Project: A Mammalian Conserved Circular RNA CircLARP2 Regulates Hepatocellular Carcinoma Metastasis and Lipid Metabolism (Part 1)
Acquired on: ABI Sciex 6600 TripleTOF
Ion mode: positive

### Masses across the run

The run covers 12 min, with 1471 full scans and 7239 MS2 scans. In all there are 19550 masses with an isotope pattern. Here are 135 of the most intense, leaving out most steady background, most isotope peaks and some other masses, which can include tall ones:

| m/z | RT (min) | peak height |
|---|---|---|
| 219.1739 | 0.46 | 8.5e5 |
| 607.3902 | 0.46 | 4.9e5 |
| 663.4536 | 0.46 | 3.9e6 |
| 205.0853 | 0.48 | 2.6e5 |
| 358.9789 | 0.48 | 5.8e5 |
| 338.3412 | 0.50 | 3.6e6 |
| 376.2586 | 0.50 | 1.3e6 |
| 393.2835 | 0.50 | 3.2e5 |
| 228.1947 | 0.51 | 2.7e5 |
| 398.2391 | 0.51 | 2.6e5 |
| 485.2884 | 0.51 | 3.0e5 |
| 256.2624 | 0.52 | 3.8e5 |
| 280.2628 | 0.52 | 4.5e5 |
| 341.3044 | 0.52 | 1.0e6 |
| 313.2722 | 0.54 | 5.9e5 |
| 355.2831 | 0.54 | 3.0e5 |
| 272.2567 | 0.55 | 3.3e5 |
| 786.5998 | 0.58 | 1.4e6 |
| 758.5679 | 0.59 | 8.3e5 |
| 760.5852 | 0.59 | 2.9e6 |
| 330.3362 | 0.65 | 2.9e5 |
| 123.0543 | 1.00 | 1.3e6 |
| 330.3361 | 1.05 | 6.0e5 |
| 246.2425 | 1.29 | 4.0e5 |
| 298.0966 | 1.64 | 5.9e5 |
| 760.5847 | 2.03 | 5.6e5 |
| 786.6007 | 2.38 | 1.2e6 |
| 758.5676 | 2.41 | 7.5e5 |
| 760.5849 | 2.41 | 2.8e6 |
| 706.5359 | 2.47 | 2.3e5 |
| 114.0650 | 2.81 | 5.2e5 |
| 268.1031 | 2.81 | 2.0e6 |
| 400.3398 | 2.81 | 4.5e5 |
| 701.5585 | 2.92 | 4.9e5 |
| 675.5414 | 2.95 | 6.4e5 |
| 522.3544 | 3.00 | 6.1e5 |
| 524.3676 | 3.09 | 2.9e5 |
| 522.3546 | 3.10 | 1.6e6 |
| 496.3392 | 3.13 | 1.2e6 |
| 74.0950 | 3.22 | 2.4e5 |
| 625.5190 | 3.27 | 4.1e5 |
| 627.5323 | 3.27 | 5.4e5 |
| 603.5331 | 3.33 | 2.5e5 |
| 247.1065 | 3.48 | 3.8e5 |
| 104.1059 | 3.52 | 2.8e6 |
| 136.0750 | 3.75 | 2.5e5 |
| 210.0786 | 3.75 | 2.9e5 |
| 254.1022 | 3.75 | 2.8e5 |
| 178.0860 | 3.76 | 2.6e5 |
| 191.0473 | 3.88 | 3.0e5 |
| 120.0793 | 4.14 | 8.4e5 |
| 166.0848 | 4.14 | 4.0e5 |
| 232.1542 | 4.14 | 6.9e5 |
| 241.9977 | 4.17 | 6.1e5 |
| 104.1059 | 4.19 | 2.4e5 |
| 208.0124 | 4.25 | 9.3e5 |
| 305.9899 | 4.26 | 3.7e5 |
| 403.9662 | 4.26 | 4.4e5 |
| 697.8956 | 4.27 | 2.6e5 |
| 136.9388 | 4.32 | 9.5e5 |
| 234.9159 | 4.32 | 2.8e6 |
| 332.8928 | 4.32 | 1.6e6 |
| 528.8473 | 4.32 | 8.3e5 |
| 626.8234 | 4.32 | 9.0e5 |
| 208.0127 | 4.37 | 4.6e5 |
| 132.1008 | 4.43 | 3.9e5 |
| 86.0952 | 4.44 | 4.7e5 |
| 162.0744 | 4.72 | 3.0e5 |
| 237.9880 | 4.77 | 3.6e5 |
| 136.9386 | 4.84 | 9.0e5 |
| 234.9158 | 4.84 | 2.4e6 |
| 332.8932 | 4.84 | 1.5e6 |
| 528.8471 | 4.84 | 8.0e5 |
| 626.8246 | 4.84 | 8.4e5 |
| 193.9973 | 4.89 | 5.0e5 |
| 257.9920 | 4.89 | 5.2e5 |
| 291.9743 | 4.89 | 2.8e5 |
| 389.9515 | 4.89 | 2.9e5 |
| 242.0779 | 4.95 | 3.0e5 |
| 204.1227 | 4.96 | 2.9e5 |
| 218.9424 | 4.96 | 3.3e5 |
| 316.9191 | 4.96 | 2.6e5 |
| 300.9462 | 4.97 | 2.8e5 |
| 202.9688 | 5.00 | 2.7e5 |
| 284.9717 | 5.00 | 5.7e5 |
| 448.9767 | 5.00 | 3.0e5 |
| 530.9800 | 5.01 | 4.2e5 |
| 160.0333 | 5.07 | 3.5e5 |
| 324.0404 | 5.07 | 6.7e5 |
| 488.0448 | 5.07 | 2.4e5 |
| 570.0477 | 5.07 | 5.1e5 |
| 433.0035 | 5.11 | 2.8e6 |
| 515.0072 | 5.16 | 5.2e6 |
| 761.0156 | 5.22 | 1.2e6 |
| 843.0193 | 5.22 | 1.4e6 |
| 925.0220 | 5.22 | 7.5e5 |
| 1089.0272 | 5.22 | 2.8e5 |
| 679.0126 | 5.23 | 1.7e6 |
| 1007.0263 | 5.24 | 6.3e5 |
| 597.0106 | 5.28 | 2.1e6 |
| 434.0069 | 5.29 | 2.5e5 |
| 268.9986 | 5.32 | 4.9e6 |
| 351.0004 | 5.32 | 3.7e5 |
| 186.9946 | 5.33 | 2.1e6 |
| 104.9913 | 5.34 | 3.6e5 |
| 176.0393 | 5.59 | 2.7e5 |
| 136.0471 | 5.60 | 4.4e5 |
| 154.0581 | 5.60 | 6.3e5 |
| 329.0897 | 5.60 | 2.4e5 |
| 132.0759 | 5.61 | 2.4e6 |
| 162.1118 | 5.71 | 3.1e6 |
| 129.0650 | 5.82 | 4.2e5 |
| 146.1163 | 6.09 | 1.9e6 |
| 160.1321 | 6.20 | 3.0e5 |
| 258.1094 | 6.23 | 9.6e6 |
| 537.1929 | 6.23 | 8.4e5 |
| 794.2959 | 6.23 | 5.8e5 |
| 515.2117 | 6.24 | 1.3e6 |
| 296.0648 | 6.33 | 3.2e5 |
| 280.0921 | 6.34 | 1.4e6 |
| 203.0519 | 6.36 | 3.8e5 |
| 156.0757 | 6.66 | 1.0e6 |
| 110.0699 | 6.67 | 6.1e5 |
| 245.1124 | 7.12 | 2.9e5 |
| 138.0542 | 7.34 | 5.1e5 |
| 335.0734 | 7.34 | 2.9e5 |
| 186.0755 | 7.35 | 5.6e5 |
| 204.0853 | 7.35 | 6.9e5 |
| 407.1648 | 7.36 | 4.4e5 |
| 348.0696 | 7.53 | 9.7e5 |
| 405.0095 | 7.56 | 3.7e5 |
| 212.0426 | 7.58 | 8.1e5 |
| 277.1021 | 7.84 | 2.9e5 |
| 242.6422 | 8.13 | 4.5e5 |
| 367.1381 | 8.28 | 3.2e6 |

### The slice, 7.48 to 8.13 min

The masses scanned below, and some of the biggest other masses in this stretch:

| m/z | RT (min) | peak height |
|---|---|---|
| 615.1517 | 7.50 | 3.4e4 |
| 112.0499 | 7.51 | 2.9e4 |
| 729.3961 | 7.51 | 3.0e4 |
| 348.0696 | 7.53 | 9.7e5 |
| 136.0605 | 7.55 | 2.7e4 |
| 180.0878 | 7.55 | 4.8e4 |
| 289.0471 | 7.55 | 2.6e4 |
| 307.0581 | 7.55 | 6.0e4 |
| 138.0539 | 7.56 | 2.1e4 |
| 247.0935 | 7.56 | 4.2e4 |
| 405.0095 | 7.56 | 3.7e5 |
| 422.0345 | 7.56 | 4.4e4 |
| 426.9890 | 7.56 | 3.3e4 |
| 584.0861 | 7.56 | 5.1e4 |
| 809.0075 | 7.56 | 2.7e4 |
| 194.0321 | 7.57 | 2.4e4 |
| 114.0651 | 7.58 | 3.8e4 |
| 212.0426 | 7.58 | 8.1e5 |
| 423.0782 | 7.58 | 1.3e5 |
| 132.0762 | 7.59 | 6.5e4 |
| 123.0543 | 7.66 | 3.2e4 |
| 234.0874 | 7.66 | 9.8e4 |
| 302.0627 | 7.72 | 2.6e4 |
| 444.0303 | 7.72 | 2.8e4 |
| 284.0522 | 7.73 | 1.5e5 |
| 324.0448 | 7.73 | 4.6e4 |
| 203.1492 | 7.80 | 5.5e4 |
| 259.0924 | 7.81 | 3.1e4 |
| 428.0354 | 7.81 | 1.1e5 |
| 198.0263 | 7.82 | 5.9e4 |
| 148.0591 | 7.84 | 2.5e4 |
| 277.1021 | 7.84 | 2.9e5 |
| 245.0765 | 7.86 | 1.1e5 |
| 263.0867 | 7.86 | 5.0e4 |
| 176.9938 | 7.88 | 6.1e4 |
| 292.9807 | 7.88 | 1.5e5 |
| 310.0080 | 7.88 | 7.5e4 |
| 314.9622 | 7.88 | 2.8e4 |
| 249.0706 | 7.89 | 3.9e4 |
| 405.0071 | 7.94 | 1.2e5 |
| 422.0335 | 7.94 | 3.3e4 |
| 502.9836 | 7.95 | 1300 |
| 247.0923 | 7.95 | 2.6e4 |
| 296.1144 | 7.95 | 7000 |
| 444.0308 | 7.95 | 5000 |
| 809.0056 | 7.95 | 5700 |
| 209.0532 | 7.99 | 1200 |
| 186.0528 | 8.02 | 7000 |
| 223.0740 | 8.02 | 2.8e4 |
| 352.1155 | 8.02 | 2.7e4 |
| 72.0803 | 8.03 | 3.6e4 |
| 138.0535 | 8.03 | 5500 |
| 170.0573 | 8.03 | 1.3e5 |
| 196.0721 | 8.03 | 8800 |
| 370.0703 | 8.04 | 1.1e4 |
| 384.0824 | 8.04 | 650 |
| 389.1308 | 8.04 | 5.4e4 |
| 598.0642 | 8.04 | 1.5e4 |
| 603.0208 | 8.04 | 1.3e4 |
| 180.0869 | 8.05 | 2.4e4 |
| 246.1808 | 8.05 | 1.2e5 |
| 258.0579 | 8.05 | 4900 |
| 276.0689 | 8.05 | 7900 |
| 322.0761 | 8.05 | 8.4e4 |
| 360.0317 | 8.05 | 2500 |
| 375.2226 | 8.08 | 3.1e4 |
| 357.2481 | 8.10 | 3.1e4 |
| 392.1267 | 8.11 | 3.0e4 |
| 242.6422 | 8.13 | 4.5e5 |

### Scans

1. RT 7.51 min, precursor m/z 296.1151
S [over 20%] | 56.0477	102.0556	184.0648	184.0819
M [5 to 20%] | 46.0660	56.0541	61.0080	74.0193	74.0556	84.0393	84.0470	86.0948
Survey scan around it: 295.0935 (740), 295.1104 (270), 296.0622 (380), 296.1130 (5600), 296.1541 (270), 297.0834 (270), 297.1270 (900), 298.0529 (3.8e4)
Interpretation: Assigned product ions: 184.0648 C5H14NO4S+, 102.0556 C4H8NO2+. Best ion formula, uncertain: C11H22NO6S+. Estimated probability 0.51.

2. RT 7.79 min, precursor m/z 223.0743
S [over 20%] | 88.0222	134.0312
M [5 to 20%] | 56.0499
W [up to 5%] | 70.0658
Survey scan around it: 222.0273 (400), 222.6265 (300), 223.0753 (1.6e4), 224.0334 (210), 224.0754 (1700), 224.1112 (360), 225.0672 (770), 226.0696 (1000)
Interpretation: Assigned product ions: 88.0222 C3H6NS+, 56.0499 C3H6N+. Level 2: Cystathionine | C7H14N2O4S | [M+H]+ | NC(CCSCC(N)C(=O)O)C(=O)O No standard was run, so an isomer is possible.

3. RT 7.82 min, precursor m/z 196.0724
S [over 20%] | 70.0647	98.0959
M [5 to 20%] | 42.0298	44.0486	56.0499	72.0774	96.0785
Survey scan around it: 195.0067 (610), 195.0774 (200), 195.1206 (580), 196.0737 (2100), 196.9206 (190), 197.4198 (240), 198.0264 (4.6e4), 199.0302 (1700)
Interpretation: Losses from the precursor: H3PO4 to 98.0959. Peaks explained: 98.0959 C6H12N+, 70.0647 C4H8N+, 56.0499 C3H6N+, 44.0486 C2H6N+. C6H15NO4P+; most likely C6H14NO4P as [M+H]+. No structure assigned. Estimated probability 0.79.

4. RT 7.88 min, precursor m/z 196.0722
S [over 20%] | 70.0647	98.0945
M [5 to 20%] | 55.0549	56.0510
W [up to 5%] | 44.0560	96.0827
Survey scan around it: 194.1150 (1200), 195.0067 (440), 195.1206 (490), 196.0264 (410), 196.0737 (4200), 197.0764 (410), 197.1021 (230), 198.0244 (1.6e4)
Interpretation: Losses from the precursor: H3PO4 to 98.0945. Best ion formula, uncertain: C6H15NO4P+. A better scan would help confirm this.

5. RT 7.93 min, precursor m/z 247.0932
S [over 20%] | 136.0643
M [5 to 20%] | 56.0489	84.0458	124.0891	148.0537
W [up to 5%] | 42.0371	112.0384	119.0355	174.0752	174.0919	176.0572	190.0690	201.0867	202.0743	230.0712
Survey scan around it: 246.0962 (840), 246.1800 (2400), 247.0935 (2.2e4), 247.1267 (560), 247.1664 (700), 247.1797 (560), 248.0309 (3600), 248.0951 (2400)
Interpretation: Composition C10H11N6O2+; not identified further. A better scan would help confirm this. Estimated probability 0.93.
Chance of each structure for C10H10N6O2 [M+H]+: Nc1ncnc2c1ncn2C1CCC(=O)NC1=O (in silico) (8%); O=C1CCC(C(=O)Nc2ncnc3nc[nH]c23)N1 (in silico) (4%); not listed (88%)

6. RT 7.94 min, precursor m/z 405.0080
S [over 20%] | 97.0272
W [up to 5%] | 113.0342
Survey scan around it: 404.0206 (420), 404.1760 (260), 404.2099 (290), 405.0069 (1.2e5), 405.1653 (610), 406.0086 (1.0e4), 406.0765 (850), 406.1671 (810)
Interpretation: Fragments: 113.0342 C4H5N2O2+, 97.0272 C5H5O2+. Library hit: Uridine 5'-diphosphate; C9H14N2O12P2; [M+H]+; O=c1ccn(C2OC(COP(=O)(O)OP(=O)(O)O)C(O)C2O)c(=O)[nH]1.

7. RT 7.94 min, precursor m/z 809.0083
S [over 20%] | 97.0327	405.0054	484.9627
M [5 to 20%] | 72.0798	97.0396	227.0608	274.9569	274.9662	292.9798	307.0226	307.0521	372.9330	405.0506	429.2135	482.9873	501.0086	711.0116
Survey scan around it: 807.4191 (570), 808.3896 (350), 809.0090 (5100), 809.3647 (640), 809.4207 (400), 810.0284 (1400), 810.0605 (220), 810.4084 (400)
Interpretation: Comes out with scan 6, and together they fit one molecule, C9H14N2O12P2, as [M+H]+ there and [2M+H]+ here. From this scan alone: The ion at 405.0054 would be the monomer if this is a proton-bound dimer. Fragments with one fitting formula: 97.0396 C4H5N2O+, 72.0798 C4H10N+.

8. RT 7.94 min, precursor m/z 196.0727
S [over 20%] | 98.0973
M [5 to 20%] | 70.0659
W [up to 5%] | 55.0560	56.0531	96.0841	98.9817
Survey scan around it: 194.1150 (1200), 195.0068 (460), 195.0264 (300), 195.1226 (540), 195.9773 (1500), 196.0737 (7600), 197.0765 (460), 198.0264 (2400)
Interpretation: Assigned ions: 98.0973 C6H12N+, 70.0659 C4H8N+. C6H15NO4P+; most likely C6H14NO4P as [M+H]+. No structure assigned. Estimated probability 0.79.

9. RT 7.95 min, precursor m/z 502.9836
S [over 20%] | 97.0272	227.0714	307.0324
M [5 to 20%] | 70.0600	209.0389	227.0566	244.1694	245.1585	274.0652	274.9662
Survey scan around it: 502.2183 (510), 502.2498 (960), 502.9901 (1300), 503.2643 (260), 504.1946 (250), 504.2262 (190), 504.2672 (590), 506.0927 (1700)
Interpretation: Tentative formulas, best first: C15H21BrKN4O4S2+ 0.15.

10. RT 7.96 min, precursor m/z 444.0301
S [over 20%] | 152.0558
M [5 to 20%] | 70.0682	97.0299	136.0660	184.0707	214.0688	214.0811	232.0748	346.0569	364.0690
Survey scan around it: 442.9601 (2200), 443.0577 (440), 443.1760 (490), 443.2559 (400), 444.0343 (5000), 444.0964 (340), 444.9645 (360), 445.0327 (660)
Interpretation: [M+H]+ of C10H15N5O11P2; best candidate, uncertain: Guanosine diphosphate, Nc1nc(=O)c2ncn(C3OC(COP(=O)(O)OP(=O)(O)O)C(O)C3O)c2[nH]1. A better scan would help confirm this. Estimated probability 0.67.
Chance of each structure for C10H15N5O11P2 [M+H]+: Guanosine diphosphate, Nc1nc(=O)c2ncn(C3OC(COP(=O)(O)OP(=O)(O)O)C(O)C3O)c2[nH]1 (67%); not listed (33%)

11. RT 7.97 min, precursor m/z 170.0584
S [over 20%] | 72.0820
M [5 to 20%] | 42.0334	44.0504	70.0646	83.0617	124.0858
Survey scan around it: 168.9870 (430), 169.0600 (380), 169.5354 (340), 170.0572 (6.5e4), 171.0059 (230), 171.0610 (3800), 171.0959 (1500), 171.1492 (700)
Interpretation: Losses from the precursor: H3PO4 to 72.0820. Assigned product ions: 72.0820 C4H10N+, 70.0646 C4H8N+. [M+H]+ of C4H12NO4P, probably Demanyl phosphate, CN(C)CCOP(=O)(O)O. Estimated probability 0.79. Class: Organic phosphoric acids and derivatives.
Chance of each structure for C4H12NO4P [M+H]+: Demanyl phosphate, CN(C)CCOP(=O)(O)O (79%); not listed (21%)

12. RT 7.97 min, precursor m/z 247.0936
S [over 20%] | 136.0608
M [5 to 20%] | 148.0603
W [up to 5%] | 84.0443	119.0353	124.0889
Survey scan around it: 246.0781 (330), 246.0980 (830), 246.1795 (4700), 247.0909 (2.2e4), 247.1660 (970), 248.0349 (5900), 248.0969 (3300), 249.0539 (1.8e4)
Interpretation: Peaks explained: 148.0603 C6H6N5+, 136.0608 C5H6N5+, 119.0353 C5H3N4+, 84.0443 C4H6NO+. Composition C10H11N6O2+; not identified further. Estimated probability 0.95.
Chance of each structure for C10H10N6O2 [M+H]+: Nc1ncnc2c1ncn2C1CCC(=O)NC1=O (in silico) (9%); O=C1CCC(C(=O)Nc2ncnc3nc[nH]c23)N1 (in silico) (6%); not listed (85%)

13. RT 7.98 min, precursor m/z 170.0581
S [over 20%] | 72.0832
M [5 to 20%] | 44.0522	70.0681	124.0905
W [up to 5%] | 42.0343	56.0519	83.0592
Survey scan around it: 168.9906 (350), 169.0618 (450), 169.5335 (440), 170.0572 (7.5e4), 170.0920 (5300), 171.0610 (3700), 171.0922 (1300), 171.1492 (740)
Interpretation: Best ion formula, uncertain: C4H13NO4P+. The call may need more than this one scan. Some main peaks are unassigned, so the spectrum may be mixed.

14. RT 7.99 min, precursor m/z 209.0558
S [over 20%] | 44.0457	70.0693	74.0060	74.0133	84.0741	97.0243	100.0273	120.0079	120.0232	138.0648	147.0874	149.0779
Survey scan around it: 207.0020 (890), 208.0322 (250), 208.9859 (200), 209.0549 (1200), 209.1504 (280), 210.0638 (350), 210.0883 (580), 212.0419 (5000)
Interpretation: Best ion formula, uncertain: C9H9N2O4+. Another ion of the same compound would help confirm this. Some main peaks are unassigned, so the spectrum may be mixed.

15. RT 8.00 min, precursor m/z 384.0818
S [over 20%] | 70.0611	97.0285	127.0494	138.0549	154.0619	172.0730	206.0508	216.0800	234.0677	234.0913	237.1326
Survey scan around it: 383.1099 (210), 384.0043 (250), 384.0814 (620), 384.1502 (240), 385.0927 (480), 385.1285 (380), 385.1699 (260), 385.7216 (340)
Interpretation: [M+H]+ of C16H15F2N3O4S; best candidate, uncertain: Pantoprazole, COc1ccnc(CS(=O)c2nc3cc(OC(F)F)ccc3[nH]2)c1OC. Estimated probability 0.64. The spectrum may be mixed.
Chance of each structure for C16H15F2N3O4S [M+H]+: Pantoprazole, COc1ccnc(CS(=O)c2nc3cc(OC(F)F)ccc3[nH]2)c1OC (64%); not listed (36%)

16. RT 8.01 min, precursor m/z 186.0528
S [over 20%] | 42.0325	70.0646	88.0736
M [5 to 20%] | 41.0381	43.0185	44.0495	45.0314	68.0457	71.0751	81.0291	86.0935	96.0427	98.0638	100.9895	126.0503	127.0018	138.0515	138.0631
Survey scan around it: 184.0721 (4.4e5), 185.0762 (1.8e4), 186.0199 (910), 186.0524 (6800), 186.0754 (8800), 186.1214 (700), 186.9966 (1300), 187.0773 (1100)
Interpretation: Assigned product ions: 70.0646 C4H8N+, 42.0325 C2H4N+. Composition C4H13NO5P+; not identified further. The spectrum may be mixed.

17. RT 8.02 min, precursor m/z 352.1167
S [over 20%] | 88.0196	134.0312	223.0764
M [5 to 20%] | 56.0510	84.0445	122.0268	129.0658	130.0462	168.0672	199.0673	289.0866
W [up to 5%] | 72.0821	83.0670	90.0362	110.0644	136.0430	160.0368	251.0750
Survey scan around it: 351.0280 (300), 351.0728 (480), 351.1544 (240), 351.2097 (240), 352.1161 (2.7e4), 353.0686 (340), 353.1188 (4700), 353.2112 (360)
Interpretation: Fragment formulas: 289.0866 C11H17N2O5S+, 84.0445 C4H6NO+. C12H22N3O7S+; most likely C12H21N3O7S as [M+H]+. No structure assigned. Estimated probability 0.96.
Chance of each structure for C12H21N3O7S [M+H]+: NC(CCC(=O)NC(CCSCC(N)C(=O)O)C(=O)O)C(=O)O (in silico) (9%); NC(CCSCC(NC(=O)CCC(N)C(=O)O)C(=O)O)C(=O)O (in silico) (5%); not listed (86%)

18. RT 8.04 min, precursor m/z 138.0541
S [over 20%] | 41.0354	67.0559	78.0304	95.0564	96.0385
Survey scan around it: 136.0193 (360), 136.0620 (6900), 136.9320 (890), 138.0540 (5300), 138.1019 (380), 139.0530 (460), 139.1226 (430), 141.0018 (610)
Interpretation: Best ion formula, uncertain: C7H8NO2+. May be an in-source fragment. Some main peaks are unassigned, so the spectrum may be mixed.

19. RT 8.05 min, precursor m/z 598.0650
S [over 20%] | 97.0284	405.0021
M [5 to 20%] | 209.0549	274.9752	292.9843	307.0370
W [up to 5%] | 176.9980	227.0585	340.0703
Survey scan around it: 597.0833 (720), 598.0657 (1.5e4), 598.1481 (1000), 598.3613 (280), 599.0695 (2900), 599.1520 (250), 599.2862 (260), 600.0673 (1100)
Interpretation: Fragments: 209.0549 C9H9N2O4+, 97.0284 C5H5O2+. C15H26N3O18P2+; most likely C15H22N2O18P2 as [M+NH4]+. No structure assigned. Estimated probability 0.95.

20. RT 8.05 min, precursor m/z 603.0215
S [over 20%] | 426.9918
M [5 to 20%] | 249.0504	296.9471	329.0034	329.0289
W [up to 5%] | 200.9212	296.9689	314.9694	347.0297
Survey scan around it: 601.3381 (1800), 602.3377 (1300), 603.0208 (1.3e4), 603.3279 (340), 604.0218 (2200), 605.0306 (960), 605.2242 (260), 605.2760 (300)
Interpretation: Elutes with scan 19, and the two masses fit one molecule, C15H22N2O18P2, as [M+NH4]+ there and [M+Na]+ here. Losses from the precursor: C6H8O6 to 426.9918. [M+Na]+ of C15H22N2O18P2; a weak lead is Uridine 5'-diphosphoglucuronic acid, O=C(O)C1OC(OP(=O)(O)OP(=O)(O)OCC2OC(n3ccc(=O)[nH]c3=O)C(O)C2O)C(O)C(O)C1O or something close to it. Estimated probability 0.64. Class: Pyrimidine nucleotides.
Chance of each structure for C15H22N2O18P2 [M+Na]+: Uridine 5'-diphosphoglucuronic acid, O=C(O)C1OC(OP(=O)(O)OP(=O)(O)OCC2OC(n3ccc(=O)[nH]c3=O)C(O)C2O)C(O)C(O)C1O (49%); O=CC(O)C(O)C(O)C(O)C(=O)OP(=O)(OCC1OC(n2ccc(=O)[nH]c2=O)C(O)C1O)OP(=O)(O)O (5%); O=C(OP(=O)(OCC1OC(n2ccc(=O)[nH]c2=O)C(O)C1O)OP(=O)(O)O)C1OC(O)C(O)C(O)C1O (4%); O=C(OC1C(COP(=O)(O)OP(=O)(O)O)OC(n2ccc(=O)[nH]c2=O)C1O)C(=O)C(O)C(O)C(O)CO (4%); O=C(O)C1OC(n2c(=O)ccn(C3OC(COP(=O)(O)OP(=O)(O)O)C(O)C3O)c2=O)C(O)C(O)C1O (in silico) (3%); not listed (35%)

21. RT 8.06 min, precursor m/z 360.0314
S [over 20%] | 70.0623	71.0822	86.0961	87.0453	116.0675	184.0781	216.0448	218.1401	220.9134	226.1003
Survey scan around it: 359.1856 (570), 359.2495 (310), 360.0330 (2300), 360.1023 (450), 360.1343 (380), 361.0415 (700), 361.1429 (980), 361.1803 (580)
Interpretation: Composition C11H15KNO10+; not identified further. Another ion of the same compound would help confirm this. Some main peaks are unassigned, so the spectrum may be mixed.

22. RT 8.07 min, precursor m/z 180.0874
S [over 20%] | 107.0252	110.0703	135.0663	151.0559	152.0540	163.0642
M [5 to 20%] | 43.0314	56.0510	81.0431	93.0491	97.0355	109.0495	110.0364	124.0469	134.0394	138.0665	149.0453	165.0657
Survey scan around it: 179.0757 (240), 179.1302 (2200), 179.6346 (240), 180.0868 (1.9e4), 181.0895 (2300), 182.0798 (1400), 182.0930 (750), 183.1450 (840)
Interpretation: Losses from the precursor: CH5N to 149.0453, CH3NO to 135.0663. Composition C7H10N5O+; not identified further. A better scan would help confirm this. Estimated probability 0.94.
Chance of each structure for C7H9N5O [M+H]+: 7-deaza-7-aminomethyl-guanine, NCc1c[nH]c2[nH]c(N)nc(=O)c12 (8%); 2-amino-7-methyl-7,8-dihydro-3H-pteridin-4-one, CC1C=Nc2c(nc(N)[nH]c2=O)N1 (3%); 7-(Aminomethyl)-7-deazaguanine, N=c1nc(O)c2c([nH]1)N=CC2CN (3%); not listed (86%)

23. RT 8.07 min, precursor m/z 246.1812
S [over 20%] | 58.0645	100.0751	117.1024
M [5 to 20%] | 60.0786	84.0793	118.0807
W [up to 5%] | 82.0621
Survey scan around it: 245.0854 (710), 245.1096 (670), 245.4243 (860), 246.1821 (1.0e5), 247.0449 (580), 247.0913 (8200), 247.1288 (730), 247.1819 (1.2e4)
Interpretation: Fragments: 117.1024 C5H13N2O+, 100.0751 C5H10NO+, 84.0793 C5H10N+, 58.0645 C3H8N+. Composition C11H24N3O3+; not identified further. Estimated probability 1.00.
Chance of each structure for C11H24N3O3 [M]+: C[N+](C)(C)CC(=O)NCCCCC(N)C(=O)O (22%); C[N+](C)(C)CC(=O)NC(CCCCN)C(=O)O (in silico) (12%); not listed (66%)

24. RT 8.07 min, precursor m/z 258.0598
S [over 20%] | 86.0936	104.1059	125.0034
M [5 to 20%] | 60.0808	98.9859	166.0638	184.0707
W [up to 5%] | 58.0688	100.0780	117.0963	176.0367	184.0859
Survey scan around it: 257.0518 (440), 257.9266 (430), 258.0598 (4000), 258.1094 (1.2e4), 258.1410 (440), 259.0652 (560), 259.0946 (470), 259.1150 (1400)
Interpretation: Fragments with one fitting formula: 60.0808 C3H10N+. The spectrum may be mixed.

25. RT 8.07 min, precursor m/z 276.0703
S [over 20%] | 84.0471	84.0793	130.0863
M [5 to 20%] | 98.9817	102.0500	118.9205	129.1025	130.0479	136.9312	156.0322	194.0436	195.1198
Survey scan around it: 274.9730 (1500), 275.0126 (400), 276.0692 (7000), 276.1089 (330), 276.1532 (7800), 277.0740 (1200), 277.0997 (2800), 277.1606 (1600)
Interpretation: Best ion formula, uncertain: C10H14NO8+. The call may need more than this one scan. Estimated probability 0.75. The spectrum may be mixed.

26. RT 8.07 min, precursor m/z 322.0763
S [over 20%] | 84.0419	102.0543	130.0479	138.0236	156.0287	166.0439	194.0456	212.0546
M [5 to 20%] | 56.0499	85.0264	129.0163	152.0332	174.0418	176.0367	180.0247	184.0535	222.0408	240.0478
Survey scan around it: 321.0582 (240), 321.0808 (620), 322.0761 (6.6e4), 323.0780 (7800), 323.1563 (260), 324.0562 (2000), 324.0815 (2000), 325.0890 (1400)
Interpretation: Fragments: 222.0408 C10H8NO5+, 212.0546 C9H10NO5+, 194.0456 C9H8NO4+, 156.0287 C6H6NO4+, 102.0543 C4H8NO2+, 56.0499 C3H6N+. C11H16NO10+; most likely C11H15NO10 as [M+H]+. No structure assigned. Estimated probability 0.98.

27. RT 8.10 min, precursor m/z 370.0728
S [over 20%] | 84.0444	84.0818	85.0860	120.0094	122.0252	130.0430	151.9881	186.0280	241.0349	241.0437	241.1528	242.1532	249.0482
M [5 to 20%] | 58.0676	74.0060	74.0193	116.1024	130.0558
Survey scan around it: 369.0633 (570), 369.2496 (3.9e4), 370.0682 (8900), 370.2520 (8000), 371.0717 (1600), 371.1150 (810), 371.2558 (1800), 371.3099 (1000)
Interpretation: [M+H]+ of C11H19N3O7S2; best candidate, uncertain: NC(CCC(=O)NC(CSSCC(N)C(=O)O)C(=O)O)C(=O)O. Estimated probability 0.53. Class: Carboxylic acids and derivatives. A better scan would help confirm this.
Chance of each structure for C11H19N3O7S2 [M+H]+: NC(CCC(=O)NC(CSSCC(N)C(=O)O)C(=O)O)C(=O)O (53%); not listed (47%)

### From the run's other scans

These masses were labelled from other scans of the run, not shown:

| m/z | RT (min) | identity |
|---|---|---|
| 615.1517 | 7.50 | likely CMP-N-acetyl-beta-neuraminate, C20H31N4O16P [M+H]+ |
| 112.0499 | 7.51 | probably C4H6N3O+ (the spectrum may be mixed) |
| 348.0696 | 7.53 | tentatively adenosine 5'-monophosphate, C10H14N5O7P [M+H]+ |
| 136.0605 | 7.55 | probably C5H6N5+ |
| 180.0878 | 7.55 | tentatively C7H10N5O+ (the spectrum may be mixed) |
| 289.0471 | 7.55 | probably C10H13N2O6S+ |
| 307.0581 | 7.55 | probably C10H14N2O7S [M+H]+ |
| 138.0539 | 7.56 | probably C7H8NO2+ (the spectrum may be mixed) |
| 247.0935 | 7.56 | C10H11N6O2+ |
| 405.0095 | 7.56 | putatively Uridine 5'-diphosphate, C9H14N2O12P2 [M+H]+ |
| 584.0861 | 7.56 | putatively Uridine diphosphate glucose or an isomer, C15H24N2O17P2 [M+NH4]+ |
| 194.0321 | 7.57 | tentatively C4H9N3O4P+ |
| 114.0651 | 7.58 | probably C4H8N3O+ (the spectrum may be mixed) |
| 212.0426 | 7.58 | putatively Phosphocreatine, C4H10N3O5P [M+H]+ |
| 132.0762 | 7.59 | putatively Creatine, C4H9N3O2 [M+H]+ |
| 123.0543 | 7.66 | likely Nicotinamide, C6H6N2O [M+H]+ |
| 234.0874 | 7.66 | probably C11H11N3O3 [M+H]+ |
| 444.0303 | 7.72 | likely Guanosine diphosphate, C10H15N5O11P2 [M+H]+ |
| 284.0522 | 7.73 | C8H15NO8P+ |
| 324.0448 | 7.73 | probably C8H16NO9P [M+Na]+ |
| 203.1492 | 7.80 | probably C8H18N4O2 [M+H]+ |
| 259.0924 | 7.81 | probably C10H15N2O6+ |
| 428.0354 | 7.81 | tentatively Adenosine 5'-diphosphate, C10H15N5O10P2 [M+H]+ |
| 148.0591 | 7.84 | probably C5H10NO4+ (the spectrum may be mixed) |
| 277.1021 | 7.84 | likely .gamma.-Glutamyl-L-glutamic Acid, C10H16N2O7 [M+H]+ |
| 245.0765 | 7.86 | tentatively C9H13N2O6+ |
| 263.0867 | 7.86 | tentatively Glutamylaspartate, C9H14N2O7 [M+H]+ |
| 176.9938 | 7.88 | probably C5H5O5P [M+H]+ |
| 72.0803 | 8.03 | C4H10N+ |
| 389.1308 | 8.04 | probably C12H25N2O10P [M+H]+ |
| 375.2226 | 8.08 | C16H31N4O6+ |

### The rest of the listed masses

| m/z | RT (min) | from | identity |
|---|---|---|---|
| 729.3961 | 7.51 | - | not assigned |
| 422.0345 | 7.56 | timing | probably [M+NH4]+ of the molecule that gives 405.0095 (putatively Uridine 5'-diphosphate) |
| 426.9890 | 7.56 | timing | probably [M+Na]+ of the molecule that gives 405.0095 (putatively Uridine 5'-diphosphate) |
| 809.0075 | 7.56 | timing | probably [2M+H]+ of the molecule that gives 405.0095 (putatively Uridine 5'-diphosphate) |
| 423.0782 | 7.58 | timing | probably [2M+H]+ of the molecule that gives 212.0426 (putatively Phosphocreatine) |
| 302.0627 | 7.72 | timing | probably [M+H]+ of the molecule that gives 324.0448 (C8H16NO9P) |
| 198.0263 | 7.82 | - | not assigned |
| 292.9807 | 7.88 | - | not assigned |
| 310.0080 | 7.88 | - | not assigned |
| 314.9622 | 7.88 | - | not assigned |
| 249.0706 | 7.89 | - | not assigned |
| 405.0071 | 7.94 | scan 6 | putatively Uridine 5'-diphosphate, C9H14N2O12P2 [M+H]+ |
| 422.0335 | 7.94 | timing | probably [M+NH4]+ of the molecule that gives 405.0071 (putatively Uridine 5'-diphosphate) |
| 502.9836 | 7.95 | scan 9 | not assigned |
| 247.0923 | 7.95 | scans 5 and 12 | probably C10H11N6O2+ |
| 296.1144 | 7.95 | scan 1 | tentatively C11H22NO6S+ |
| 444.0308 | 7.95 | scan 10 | tentatively Guanosine diphosphate, C10H15N5O11P2 [M+H]+ |
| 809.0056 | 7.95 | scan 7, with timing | probably [2M+H]+ of the molecule that gives 405.0071 (putatively Uridine 5'-diphosphate) |
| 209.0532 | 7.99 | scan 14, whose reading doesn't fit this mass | not assigned |
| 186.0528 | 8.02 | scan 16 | probably C4H13NO5P+ (the spectrum may be mixed) |
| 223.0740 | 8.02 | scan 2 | putatively Cystathionine, C7H14N2O4S [M+H]+ |
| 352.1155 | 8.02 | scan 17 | probably C12H21N3O7S [M+H]+ |
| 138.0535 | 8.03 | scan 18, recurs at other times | tentatively C7H8NO2+ (the spectrum may be mixed) (perhaps background, or a peak's tail) |
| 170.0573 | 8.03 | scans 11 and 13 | likely Demanyl phosphate, C4H12NO4P [M+H]+ |
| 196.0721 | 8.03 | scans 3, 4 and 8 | probably C6H14NO4P [M+H]+ |
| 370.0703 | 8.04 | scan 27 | tentatively NC(CCC(=O)NC(CSSCC(N)C(=O)O)C(=O)O)C(=O)O, C11H19N3O7S2 [M+H]+ |
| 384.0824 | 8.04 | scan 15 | tentatively Pantoprazole, C16H15F2N3O4S [M+H]+ (the spectrum may be mixed) |
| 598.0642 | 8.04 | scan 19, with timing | probably [M+NH4]+ of the molecule that gives 603.0208 (tentatively Uridine 5'-diphosphoglucuronic acid or an isomer) |
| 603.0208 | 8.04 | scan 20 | tentatively Uridine 5'-diphosphoglucuronic acid or an isomer, C15H22N2O18P2 [M+Na]+ |
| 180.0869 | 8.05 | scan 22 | probably C7H10N5O+ |
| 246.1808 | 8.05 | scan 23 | C11H24N3O3+ |
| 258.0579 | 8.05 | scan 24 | not assigned |
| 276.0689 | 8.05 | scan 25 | tentatively C10H14NO8+ (the spectrum may be mixed) |
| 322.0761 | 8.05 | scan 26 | probably C11H15NO10 [M+H]+ |
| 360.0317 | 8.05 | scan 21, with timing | probably [M+K]+ of the molecule that gives 322.0761 (C11H15NO10) |
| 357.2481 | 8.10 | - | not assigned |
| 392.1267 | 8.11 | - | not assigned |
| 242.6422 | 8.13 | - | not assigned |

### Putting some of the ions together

- At 7.56 min, 4 masses probably come from one molecule, putatively Uridine 5'-diphosphate (C9H14N2O12P2): 405.0095 [M+H]+, 426.9890 [M+Na]+, 422.0345 [M+NH4]+ and 809.0075 [2M+H]+.
- At 7.58 min, 2 masses probably come from one molecule, putatively Phosphocreatine (C4H10N3O5P): 212.0426 [M+H]+ and 423.0782 [2M+H]+.
- At 7.73 min, 2 masses probably come from one molecule, C8H16NO9P: 324.0448 [M+Na]+ and 302.0627 [M+H]+.
- At 7.94 min, 3 masses probably come from one molecule, putatively Uridine 5'-diphosphate (C9H14N2O12P2): 405.0071 [M+H]+, 422.0335 [M+NH4]+ and 809.0056 [2M+H]+.
- At 8.04 min, 2 masses probably come from one molecule, tentatively Uridine 5'-diphosphoglucuronic acid or an isomer (C15H22N2O18P2): 603.0208 [M+Na]+ and 598.0642 [M+NH4]+.
- At 8.05 min, 2 masses probably come from one molecule, C11H15NO10: 322.0761 [M+H]+ and 360.0317 [M+K]+.